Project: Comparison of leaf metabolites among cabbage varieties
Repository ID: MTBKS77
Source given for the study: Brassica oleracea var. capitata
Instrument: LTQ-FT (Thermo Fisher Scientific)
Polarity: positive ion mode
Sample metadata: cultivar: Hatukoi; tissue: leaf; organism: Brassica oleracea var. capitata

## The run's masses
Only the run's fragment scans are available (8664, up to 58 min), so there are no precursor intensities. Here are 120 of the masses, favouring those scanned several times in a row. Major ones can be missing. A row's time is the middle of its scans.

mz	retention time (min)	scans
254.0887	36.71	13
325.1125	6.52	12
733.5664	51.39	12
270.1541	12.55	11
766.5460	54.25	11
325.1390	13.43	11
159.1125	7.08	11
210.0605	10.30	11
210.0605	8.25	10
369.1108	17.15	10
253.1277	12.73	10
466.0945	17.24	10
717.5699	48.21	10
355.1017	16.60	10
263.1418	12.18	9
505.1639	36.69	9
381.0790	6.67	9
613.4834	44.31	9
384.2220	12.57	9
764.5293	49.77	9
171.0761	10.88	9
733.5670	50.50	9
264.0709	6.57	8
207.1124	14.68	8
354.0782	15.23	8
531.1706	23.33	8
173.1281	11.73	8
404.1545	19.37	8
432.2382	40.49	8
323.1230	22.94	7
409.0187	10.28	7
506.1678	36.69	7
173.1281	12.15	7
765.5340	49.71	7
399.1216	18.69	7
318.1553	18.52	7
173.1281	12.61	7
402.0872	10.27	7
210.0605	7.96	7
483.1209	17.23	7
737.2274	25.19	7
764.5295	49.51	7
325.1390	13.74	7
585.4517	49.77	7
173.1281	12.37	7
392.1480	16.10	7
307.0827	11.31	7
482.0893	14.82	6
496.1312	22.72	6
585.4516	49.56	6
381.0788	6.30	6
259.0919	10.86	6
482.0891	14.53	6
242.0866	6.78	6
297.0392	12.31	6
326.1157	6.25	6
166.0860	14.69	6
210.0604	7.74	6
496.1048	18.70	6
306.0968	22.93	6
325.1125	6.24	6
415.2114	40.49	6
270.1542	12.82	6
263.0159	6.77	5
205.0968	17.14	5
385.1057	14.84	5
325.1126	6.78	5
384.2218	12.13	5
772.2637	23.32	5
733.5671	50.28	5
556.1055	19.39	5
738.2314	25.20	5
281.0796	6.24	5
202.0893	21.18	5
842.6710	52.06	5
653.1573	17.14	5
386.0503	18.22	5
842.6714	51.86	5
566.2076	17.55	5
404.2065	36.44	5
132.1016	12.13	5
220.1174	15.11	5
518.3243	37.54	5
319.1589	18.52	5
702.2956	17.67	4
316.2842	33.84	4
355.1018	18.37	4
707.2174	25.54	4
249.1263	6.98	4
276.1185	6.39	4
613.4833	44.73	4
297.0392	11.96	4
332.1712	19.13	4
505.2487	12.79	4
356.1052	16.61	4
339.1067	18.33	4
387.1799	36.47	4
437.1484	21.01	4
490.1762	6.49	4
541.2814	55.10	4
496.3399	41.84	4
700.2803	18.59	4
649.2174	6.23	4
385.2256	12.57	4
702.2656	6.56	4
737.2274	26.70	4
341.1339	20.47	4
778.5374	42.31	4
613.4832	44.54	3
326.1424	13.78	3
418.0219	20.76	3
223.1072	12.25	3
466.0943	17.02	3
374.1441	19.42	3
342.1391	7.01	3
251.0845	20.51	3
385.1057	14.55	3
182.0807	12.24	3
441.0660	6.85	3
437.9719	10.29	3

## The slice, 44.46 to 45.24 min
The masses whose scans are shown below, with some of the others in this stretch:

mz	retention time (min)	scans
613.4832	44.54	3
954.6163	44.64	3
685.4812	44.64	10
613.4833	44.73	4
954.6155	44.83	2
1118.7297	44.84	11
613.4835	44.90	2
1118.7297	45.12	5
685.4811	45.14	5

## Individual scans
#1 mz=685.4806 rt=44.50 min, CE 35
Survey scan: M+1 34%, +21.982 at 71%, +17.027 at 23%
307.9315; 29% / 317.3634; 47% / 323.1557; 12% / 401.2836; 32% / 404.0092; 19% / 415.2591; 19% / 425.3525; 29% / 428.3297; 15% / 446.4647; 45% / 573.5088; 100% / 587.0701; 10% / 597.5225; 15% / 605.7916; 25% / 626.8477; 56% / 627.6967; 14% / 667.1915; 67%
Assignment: Tentative composition C38H70O8P+. This scan alone may not settle the call. Some main peaks are unassigned, so the spectrum may be mixed.

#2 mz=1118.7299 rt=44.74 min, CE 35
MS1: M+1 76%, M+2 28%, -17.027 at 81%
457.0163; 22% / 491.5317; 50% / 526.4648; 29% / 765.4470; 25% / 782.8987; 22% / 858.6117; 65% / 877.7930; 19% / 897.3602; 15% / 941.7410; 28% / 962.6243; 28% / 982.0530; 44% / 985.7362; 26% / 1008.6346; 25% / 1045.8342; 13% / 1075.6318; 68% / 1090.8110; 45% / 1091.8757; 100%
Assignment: Tentative composition C60H96N9O11+. Another ion of the same compound would help confirm this. Some main peaks are unassigned, so the spectrum may be mixed.

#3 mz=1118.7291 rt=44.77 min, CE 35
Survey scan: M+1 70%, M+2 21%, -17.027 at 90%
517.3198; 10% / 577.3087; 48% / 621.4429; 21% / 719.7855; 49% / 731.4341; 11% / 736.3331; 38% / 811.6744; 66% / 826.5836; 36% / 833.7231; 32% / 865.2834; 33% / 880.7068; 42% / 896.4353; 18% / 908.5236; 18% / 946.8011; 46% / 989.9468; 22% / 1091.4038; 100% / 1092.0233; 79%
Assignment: Tentative composition C60H96N9O11+. Another ion of the same compound would help confirm this. Some main peaks are unassigned, so the spectrum may be mixed.

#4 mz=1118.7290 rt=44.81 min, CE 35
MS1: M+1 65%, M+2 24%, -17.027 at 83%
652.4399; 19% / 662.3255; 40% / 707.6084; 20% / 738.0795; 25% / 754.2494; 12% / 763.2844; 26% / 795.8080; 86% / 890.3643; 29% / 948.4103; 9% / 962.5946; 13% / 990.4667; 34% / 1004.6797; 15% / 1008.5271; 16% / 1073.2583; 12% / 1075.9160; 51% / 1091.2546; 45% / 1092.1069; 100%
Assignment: Tentative composition C60H96N9O11+. Another ion of the same compound would help confirm this. Some main peaks are unassigned, so the spectrum may be mixed.

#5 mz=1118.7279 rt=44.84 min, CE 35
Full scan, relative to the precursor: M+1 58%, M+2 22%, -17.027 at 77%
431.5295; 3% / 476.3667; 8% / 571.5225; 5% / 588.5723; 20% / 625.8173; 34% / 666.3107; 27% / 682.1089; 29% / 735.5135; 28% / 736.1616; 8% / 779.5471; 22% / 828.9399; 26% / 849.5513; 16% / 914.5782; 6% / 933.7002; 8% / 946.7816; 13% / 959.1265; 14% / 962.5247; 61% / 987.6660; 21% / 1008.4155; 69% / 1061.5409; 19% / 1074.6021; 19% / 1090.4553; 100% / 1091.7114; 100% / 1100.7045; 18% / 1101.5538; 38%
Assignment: Mass differences fit HCN to 1091.7114. Tentative composition C60H96N9O11+. Another ion of the same compound would help confirm this. Some main peaks are unassigned, so the spectrum may be mixed.

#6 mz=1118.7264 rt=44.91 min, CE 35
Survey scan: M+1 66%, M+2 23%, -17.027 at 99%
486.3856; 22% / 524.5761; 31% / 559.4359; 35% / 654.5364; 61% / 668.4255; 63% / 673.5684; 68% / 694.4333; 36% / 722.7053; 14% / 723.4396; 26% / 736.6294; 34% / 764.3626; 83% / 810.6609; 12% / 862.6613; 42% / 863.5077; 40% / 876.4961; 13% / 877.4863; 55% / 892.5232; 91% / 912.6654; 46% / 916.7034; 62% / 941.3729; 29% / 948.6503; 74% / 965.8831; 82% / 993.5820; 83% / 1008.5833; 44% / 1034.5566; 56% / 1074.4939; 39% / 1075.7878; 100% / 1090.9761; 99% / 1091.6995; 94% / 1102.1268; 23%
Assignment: Tentative composition C60H96N9O11+. Another ion of the same compound would help confirm this.

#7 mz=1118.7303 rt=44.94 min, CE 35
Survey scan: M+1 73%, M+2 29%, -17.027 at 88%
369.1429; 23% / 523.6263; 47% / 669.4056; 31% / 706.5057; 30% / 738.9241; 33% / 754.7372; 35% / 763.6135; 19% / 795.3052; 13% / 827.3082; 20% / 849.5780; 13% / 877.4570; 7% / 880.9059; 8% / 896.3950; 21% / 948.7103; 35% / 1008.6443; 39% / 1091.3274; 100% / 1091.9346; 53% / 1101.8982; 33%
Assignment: Tentative composition C60H96N9O11+. Another ion of the same compound would help confirm this. Some main peaks are unassigned, so the spectrum may be mixed.

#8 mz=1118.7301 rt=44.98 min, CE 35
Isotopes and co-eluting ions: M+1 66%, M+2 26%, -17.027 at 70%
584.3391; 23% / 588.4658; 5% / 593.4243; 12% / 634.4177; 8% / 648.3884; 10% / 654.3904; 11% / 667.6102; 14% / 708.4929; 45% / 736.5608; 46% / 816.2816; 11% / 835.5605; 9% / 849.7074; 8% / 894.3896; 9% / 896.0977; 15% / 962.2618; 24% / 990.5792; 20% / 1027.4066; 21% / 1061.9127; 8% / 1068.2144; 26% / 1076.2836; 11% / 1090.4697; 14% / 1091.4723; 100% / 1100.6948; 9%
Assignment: Tentative composition C60H96N9O11+. Another ion of the same compound would help confirm this. Some main peaks are unassigned, so the spectrum may be mixed.

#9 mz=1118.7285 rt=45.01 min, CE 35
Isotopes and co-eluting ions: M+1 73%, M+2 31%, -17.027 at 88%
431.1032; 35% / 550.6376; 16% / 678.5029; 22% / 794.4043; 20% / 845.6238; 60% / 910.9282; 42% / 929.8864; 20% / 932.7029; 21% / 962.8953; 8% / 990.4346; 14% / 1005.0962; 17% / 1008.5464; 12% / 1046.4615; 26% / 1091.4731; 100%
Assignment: Tentative composition C60H96N9O11+. Another ion of the same compound would help confirm this. Some main peaks are unassigned, so the spectrum may be mixed.

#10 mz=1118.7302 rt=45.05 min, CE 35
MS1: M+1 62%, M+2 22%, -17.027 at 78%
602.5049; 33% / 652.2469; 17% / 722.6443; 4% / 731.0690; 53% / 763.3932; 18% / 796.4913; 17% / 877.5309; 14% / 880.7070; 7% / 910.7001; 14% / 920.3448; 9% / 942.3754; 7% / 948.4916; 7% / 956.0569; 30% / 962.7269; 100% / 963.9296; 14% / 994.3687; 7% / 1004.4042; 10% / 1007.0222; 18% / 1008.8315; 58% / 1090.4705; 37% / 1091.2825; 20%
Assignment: Tentative composition C60H96N9O11+. Another ion of the same compound would help confirm this. Some main peaks are unassigned, so the spectrum may be mixed.

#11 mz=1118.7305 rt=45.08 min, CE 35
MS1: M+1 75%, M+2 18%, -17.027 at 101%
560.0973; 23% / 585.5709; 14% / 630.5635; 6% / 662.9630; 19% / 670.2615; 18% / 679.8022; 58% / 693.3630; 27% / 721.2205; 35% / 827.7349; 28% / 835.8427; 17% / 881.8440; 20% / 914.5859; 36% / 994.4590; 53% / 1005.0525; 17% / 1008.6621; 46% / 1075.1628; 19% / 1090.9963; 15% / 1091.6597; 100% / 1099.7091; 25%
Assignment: Tentative composition C60H96N9O11+. Another ion of the same compound would help confirm this. Some main peaks are unassigned, so the spectrum may be mixed.

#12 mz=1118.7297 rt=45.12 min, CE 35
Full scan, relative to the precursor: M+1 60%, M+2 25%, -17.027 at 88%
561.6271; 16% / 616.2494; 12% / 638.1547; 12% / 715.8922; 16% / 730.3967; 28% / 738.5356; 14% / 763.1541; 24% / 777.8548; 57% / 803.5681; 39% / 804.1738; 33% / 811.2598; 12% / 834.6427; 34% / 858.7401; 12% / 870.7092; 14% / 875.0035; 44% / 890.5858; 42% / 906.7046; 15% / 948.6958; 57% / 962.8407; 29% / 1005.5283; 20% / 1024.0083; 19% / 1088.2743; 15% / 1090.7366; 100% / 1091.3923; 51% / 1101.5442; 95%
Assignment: Mass differences fit CO to 1090.7366. Tentative composition C60H96N9O11+. Another ion of the same compound would help confirm this. Some main peaks are unassigned, so the spectrum may be mixed.

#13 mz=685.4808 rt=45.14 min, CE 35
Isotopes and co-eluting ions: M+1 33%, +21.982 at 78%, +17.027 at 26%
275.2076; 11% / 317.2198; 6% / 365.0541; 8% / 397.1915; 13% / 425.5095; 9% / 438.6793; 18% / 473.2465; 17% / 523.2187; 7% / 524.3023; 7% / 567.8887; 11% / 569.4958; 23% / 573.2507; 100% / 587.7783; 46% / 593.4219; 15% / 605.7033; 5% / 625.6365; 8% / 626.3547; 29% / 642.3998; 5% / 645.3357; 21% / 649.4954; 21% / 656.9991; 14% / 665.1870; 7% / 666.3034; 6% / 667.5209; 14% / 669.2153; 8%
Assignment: Tentative composition C38H70O8P+. This scan alone may not settle the call. Some main peaks are unassigned, so the spectrum may be mixed.

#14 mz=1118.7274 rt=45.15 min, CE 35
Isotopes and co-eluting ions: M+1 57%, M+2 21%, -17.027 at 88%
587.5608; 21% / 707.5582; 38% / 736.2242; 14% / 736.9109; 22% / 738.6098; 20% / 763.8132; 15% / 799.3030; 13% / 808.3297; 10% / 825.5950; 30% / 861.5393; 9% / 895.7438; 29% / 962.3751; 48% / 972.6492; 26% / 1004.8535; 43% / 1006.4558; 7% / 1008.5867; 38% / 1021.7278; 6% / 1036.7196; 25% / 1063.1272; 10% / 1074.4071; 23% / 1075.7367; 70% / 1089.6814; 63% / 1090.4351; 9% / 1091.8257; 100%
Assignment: Tentative composition C60H96N9O11+. Another ion of the same compound would help confirm this. Some main peaks are unassigned, so the spectrum may be mixed.

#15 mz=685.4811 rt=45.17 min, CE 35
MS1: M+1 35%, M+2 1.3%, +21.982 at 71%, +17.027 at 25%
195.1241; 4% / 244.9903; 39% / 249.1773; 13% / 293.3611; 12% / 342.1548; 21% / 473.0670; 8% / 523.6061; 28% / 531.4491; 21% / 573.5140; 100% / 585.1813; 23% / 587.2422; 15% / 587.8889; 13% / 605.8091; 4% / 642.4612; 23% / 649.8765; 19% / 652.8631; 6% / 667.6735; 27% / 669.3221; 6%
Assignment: Tentative composition C38H70O8P+. This scan alone may not settle the call.

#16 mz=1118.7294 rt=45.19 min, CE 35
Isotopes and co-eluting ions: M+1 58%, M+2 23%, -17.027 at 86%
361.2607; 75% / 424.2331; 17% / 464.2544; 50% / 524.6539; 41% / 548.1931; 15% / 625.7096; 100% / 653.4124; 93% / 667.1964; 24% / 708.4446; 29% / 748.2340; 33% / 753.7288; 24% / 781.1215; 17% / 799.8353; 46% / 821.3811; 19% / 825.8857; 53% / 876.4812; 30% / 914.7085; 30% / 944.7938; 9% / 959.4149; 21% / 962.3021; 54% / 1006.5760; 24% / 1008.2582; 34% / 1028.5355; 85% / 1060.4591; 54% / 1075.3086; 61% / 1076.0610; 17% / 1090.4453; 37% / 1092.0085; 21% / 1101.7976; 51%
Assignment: Tentative composition C60H96N9O11+. Another ion of the same compound would help confirm this. Some main peaks are unassigned, so the spectrum may be mixed.

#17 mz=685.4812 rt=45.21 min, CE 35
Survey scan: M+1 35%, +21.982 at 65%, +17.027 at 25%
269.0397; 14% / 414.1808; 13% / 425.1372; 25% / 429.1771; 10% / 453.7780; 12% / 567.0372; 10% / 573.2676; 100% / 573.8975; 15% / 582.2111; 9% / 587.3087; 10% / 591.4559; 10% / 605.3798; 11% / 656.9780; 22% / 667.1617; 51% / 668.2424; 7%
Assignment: Tentative composition C38H70O8P+. This scan alone may not settle the call. Some main peaks are unassigned, so the spectrum may be mixed.

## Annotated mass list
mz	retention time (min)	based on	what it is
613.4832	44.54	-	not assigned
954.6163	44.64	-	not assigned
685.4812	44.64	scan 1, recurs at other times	tentatively C38H70O8P+ (the spectrum may be mixed) (perhaps background, or a peak's tail)
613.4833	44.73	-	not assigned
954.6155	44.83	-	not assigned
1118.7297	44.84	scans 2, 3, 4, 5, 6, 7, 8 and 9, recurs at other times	tentatively C60H96N9O11+ (the spectrum may be mixed) (perhaps background, or a peak's tail)
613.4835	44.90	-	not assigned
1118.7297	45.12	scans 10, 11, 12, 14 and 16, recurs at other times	tentatively C60H96N9O11+ (the spectrum may be mixed) (perhaps background, or a peak's tail)
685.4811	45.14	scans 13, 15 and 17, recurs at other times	tentatively C38H70O8P+ (the spectrum may be mixed) (perhaps background, or a peak's tail)